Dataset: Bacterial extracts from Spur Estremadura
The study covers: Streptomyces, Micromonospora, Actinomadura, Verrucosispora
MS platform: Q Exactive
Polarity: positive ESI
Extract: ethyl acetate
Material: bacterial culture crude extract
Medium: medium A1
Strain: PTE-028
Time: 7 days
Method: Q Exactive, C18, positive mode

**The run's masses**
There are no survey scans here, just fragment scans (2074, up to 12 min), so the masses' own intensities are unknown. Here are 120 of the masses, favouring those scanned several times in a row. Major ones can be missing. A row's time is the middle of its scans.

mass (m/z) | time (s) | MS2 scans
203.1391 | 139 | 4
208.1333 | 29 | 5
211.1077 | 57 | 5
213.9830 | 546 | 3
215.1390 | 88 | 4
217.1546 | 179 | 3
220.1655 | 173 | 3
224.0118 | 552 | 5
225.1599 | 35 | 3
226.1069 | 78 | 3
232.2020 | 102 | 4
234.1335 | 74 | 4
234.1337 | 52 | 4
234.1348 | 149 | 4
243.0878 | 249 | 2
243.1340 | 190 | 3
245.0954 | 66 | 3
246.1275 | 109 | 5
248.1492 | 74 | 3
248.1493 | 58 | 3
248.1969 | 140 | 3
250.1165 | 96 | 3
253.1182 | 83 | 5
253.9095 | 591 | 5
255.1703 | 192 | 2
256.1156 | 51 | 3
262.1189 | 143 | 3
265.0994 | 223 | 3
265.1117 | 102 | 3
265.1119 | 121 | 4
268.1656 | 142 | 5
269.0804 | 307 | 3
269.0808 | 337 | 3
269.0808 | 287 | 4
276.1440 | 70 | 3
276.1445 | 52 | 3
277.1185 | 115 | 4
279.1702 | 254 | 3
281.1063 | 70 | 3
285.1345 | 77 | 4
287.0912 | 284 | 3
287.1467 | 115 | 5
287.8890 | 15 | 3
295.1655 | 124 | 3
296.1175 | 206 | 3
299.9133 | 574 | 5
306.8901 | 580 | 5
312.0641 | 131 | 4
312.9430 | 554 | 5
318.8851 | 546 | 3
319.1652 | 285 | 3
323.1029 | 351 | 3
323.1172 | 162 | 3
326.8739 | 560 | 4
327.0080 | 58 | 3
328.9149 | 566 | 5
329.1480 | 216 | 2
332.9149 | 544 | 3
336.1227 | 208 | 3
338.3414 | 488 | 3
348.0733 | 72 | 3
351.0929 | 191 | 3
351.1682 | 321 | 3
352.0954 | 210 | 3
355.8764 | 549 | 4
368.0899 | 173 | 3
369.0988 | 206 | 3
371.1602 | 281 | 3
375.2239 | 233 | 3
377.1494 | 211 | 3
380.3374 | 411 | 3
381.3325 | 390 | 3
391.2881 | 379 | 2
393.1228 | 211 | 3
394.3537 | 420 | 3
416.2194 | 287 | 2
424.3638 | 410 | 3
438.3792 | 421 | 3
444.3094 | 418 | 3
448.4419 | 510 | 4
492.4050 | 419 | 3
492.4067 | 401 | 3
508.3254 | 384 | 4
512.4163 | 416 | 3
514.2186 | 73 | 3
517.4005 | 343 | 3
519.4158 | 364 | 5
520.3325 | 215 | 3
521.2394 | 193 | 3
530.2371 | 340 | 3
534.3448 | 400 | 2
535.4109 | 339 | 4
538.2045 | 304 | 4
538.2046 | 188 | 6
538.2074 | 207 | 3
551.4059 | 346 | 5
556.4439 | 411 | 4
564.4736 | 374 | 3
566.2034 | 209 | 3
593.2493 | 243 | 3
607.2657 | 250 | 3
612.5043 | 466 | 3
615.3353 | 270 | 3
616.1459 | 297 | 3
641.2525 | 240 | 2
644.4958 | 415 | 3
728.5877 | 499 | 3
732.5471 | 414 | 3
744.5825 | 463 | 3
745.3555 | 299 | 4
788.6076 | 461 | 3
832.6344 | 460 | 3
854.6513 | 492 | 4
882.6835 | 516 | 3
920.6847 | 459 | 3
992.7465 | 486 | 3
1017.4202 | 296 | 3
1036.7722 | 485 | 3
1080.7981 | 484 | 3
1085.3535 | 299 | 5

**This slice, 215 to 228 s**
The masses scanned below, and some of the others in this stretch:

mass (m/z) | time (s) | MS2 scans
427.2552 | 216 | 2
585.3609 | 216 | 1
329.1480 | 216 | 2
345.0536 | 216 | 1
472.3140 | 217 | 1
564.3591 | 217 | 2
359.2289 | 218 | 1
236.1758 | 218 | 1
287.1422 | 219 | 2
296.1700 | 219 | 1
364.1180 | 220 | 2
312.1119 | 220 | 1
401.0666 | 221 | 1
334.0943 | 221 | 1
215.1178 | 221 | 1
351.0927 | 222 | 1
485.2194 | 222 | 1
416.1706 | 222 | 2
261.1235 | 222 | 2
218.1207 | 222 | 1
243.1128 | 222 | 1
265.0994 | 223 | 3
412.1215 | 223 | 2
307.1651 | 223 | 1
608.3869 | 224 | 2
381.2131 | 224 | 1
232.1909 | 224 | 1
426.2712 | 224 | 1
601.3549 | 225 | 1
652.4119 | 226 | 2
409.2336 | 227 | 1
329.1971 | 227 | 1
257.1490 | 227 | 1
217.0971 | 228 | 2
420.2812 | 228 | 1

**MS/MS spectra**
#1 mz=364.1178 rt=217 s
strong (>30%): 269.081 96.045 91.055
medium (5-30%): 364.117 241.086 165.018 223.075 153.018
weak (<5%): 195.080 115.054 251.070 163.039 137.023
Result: Ion C21H18NO5+, likely [M+H]+ of C21H17NO5; structure open.
Fragment ions: 91.055 C7H7+ | 96.045 C5H6NO+ | 153.018 C7H5O4+ | 165.018 C8H5O4+ (loss of C13H13NO) | 223.075 C15H11O2+ (loss of C6H7NO3) | 241.086 C15H13O3+ (loss of C6H5NO2) | 269.081 C16H13O4+ (loss of C5H5NO) | 364.117 C21H18NO5+ (precursor)

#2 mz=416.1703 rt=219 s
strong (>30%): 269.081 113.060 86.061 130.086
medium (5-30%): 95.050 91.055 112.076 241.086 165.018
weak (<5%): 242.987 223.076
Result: The ion is C22H26NO7+.
Fragment ions: 86.061 C4H8NO+ | 91.055 C7H7+ | 95.050 C6H7O+ | 112.076 C6H10NO+ | 113.060 C6H9O2+ | 130.086 C6H12NO2+ | 165.018 C8H5O4+ | 241.086 C15H13O3+ (loss of C7H13NO4) | 269.081 C16H13O4+ (loss of C6H13NO3)

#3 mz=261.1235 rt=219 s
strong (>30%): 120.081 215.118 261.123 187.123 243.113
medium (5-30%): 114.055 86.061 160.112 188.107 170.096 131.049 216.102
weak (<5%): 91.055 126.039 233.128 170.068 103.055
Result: Likely cyclo(-L-Phe-D-6-Hyp), O=C1C(Cc2ccccc2)N=C(O)C2(O)CCCN12 or a close isomer (C14H16N2O3, [M+H]+). Class: Carboxylic acids and derivatives.
Fragment ions: 86.061 C4H8NO+ (loss of C10H9NO2) | 91.055 C7H7+ (loss of C7H10N2O3) | 114.055 C5H8NO2+ (loss of C9H9NO) | 120.081 C8H10N+ (loss of C6H7NO3) | 131.049 C9H7O+ (loss of C5H10N2O2) | 160.112 C11H14N+ (loss of C3H3NO3) | 170.096 C12H12N+ (loss of C2H5NO3) | 187.123 C12H15N2+ (loss of C2H2O3) | 188.107 C12H14NO+ (loss of C2H3NO2) | 215.118 C13H15N2O+ (loss of CH2O2) | 216.102 C13H14NO2+ (loss of CH3NO) | 243.113 C14H15N2O2+ (loss of H2O) | 261.123 C14H17N2O3+ (precursor)

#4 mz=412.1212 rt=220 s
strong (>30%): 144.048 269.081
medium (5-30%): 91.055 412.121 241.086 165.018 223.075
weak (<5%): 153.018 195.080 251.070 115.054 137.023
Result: Ranked ion formulas (unconfirmed): C22H22NO5S+, score 0.86. Top candidate: [M+H]+ of C22H21NO5S. Assuming C22H22NO5S+: fragment formulas: 269.081 C16H13O4+, 241.086 C15H13O3+, 223.075 C15H11O2+, 165.018 C8H5O4+, 153.018 C7H5O4+, 144.048 C6H10NOS+, 91.055 C7H7+. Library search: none.

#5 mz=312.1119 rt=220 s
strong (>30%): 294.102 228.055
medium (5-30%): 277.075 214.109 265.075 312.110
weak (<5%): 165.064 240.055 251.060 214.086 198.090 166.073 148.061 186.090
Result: Ion C12H18N5O3S+, likely [M+H]+ of C12H17N5O3S; structure open.
Fragment ions: 214.109 C11H12N5+ | 228.055 C7H10N5O2S+ (loss of C5H8O) | 265.075 C11H13N4O2S+ (loss of CH5NO) | 277.075 C12H13N4O2S+ (loss of H2O + NH3) | 294.102 C12H16N5O2S+ (loss of H2O) | 312.110 C12H18N5O3S+ (precursor)

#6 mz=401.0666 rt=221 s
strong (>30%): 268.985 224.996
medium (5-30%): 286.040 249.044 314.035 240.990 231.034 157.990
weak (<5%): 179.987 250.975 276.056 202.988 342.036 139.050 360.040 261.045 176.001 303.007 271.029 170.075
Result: No formula scored well. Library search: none.

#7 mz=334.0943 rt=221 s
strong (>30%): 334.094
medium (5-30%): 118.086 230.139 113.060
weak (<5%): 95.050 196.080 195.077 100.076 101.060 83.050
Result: Elutes with scan 5, and the two masses fit one molecule, C12H17N5O3S, as [M+H]+ there and [M+Na]+ here. The ion is then C12H17N5NaO3S+.
Fragment ions: 95.050 C6H7O+ | 100.076 C5H10NO+ | 101.060 C5H9O2+ | 113.060 C6H9O2+ | 118.086 C5H12NO2+ | 195.077 C9H11N2O3+ (loss of C3H6N3NaS) | 230.139 C10H17N5Na+ (loss of C2O3S) | 334.094 C12H17N5NaO3S+ (precursor)

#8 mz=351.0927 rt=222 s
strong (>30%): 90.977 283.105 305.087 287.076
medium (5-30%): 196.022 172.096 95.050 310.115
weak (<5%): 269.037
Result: Neutral losses: CH2O2 to 305.087, CH2O2 + H2O to 287.076. By mass alone: 95.050 C6H7O+. No formula scored well. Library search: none.

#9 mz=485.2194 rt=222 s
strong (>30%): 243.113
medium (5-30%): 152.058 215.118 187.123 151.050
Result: The ion is C28H29N4O4+.
Fragment ions: 151.050 C7H7N2O2+ | 152.058 C7H8N2O2+• | 187.123 C12H15N2+ | 215.118 C13H15N2O+ | 243.113 C14H15N2O2+

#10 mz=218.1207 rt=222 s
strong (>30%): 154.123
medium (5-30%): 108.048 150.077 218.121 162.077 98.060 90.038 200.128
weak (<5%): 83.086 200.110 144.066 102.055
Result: Ranked ion formulas (unconfirmed): C10H20NO2S+, score 0.87. Assuming C10H20NO2S+: assigned ions: 200.110 C10H18NOS+, 154.123 C9H16NO+, 108.048 C3H10NOS+, 98.060 C5H8NO+, 90.038 C3H8NS+, 83.086 C6H11+. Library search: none.

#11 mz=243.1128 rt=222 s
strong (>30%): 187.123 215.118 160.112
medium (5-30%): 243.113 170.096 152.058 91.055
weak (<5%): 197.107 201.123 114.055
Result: The ion is C14H15N2O2+.
Fragment ions: 91.055 C7H7+ (loss of C7H8N2O2) | 160.112 C11H14N+ (loss of C3HNO2) | 170.096 C12H12N+ (loss of C2H3NO2) | 187.123 C12H15N2+ (loss of C2O2) | 197.107 C13H13N2+ (loss of CH2O2) | 215.118 C13H15N2O+ (loss of CO) | 243.113 C14H15N2O2+ (precursor)

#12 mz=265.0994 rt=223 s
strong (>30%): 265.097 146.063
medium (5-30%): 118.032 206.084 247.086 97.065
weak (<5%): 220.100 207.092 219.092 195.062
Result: Tentative composition C16H13N2O2+.

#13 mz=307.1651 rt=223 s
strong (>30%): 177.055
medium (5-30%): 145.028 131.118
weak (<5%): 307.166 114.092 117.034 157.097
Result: C16H22N2O4, seen as [M+H]+. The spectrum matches N-(4-acetamidobutyl)-3-(4-hydroxy-3-methoxyphenyl)prop-2-enamide, COc1cc(C=CC(=O)NCCCCNC(C)=O)ccc1O (MSI level 2). Stereochemistry is not determined. Class: Phenylpropanoids and polyketides > Cinnamic acids and derivatives.
Fragment ions: 114.092 C6H12NO+ (piece *CCCCNC(C)=O) | 117.034 C8H5O+ (loss of C8H18N2O3) | 131.118 C6H15N2O+ (piece *NCCCCNC(C)=O) | 145.028 C9H5O2+ (loss of C7H18N2O2) | 157.097 C7H13N2O2+ (piece *C(=O)NCCCCNC(C)=O) | 177.055 C10H9O3+ feruloyl acylium | 307.166 C16H23N2O4+ (precursor)

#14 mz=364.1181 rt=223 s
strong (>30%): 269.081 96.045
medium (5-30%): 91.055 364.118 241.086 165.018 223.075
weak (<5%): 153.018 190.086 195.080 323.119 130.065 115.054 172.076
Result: Ion C21H18NO5+, likely [M+H]+ of C21H17NO5; structure open.
Fragment ions: 91.055 C7H7+ | 96.045 C5H6NO+ | 153.018 C7H5O4+ | 165.018 C8H5O4+ (loss of C13H13NO) | 223.075 C15H11O2+ (loss of C6H7NO3) | 241.086 C15H13O3+ (loss of C6H5NO2) | 269.081 C16H13O4+ (loss of C5H5NO) | 364.118 C21H18NO5+ (precursor)

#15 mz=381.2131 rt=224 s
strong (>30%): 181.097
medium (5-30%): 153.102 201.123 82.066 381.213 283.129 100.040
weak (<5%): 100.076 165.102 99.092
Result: By mass alone: 100.040 C4H6NO2+, 82.066 C5H8N+. Ranked ion formulas (unconfirmed): C18H29N4O5+, score 0.30. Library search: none.

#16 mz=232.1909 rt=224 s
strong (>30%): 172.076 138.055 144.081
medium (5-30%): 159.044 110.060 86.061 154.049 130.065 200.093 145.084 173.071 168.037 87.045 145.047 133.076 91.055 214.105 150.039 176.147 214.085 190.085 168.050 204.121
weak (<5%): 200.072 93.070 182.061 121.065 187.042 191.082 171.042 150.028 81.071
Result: Tentative composition C12H26NO3+. Some main peaks are unassigned, so the spectrum may be mixed.

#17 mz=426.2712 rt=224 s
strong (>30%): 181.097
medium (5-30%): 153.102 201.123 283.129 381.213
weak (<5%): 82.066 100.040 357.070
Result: Tentative composition C20H36N5O5+.
Fragment ions: 82.066 C5H8N+ | 153.102 C8H13N2O+ | 181.097 C9H13N2O2+ | 201.123 C9H17N2O3+ | 283.129 C13H19N2O5+ (loss of C7H17N3) | 381.213 C18H29N4O5+ (loss of C2H7N)

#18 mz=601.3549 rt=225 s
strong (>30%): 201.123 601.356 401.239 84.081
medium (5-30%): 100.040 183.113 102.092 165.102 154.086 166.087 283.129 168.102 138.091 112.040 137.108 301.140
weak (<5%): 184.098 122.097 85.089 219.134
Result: Neutral formula C27H48N6O9 ([M+H]+); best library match deferrioxamine E, SMILES O=C1CCC(=O)N(O)CCCCCNC(=O)CCC(=O)N(O)CCCCCNC(=O)CCC(=O)N(O)CCCCCN1. Class: Phenylpropanoids and polyketides > Macrolactams.
Fragment ions: 84.081 C5H10N+ | 100.040 C4H6NO2+ | 102.092 C5H12NO+ | 112.040 C5H6NO2+ | 122.097 C8H12N+ | 137.108 C8H13N2+ | 138.091 C8H12NO+ | 154.086 C8H12NO2+ | 165.102 C9H13N2O+ | 166.087 C9H12NO2+ | 168.102 C9H14NO2+ | 183.113 C9H15N2O2+ | 184.098 C9H14NO3+ | 201.123 C9H17N2O3+ | 283.129 C13H19N2O5+ | 401.239 C18H33N4O6+ | 601.356 C27H49N6O9+ (precursor)

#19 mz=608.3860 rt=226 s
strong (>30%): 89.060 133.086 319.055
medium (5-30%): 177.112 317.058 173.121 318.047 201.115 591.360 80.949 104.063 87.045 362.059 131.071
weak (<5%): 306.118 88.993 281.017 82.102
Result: Likely HO-PEG13-OH, OCCOCCOCCOCCOCCOCCOCCOCCOCCOCCOCCOCCOCCO (C26H54O14, [M+NH4]+). Class: Organooxygen compounds.
Ranked candidates for C26H54O14 [M+NH4]+: HO-PEG13-OH, OCCOCCOCCOCCOCCOCCOCCOCCOCCOCCOCCOCCOCCO: 0.78 | not listed: 0.22
Fragment ions: 87.045 C4H7O2+ | 89.060 C4H9O2+ (piece *CCOCCO) | 131.071 C6H11O3+ | 133.086 C6H13O3+ (piece *CCOCCOCCO) | 177.112 C8H17O4+ (piece *CCOCCOCCOCCO) | 201.115 C13H15NO+• | 306.118 C12H20NO8+ | 591.360 C26H55O14+ (loss of NH3)

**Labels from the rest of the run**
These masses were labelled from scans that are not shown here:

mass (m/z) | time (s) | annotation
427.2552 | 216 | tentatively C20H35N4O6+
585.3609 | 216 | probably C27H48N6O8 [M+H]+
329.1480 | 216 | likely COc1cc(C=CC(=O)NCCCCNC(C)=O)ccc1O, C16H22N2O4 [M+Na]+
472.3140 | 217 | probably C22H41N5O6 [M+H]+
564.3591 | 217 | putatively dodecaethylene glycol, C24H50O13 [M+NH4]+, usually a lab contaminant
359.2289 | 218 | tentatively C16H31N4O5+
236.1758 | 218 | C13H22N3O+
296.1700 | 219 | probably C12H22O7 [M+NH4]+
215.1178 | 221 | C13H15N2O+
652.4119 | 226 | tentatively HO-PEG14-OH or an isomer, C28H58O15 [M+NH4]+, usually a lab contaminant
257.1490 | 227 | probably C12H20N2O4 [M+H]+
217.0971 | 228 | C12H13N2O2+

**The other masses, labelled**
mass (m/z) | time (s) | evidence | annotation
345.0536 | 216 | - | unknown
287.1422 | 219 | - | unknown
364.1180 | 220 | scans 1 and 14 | probably C21H17NO5 [M+H]+
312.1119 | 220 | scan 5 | probably C12H17N5O3S [M+H]+
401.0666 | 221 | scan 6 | unknown
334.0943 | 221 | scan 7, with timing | probably [M+Na]+ of the molecule that gives 312.1119 (C12H17N5O3S)
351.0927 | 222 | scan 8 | unknown
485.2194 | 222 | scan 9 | C28H29N4O4+
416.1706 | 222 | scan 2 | C22H26NO7+
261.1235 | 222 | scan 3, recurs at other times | likely cyclo(-L-Phe-D-6-Hyp) or an isomer, C14H16N2O3 [M+H]+ (perhaps background, or a peak's tail)
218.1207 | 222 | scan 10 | unknown
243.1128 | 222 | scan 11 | C14H15N2O2+
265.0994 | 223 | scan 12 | tentatively C16H13N2O2+
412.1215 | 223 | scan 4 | unknown
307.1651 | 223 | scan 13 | putatively N-(4-acetamidobutyl)-3-(4-hydroxy-3-methoxyphenyl)prop-2-enamide, C16H22N2O4 [M+H]+
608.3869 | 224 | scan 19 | likely HO-PEG13-OH, C26H54O14 [M+NH4]+, usually a lab contaminant
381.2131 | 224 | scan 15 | unknown
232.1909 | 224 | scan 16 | tentatively C12H26NO3+ (the spectrum may be mixed)
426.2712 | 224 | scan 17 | tentatively C20H36N5O5+
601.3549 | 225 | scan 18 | putatively deferrioxamine E, C27H48N6O9 [M+H]+
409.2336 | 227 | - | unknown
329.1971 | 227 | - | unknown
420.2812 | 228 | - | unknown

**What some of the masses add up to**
- At 220 s, 2 masses probably come from one molecule, C12H17N5O3S: 312.1119 [M+H]+ and 334.0943 [M+Na]+.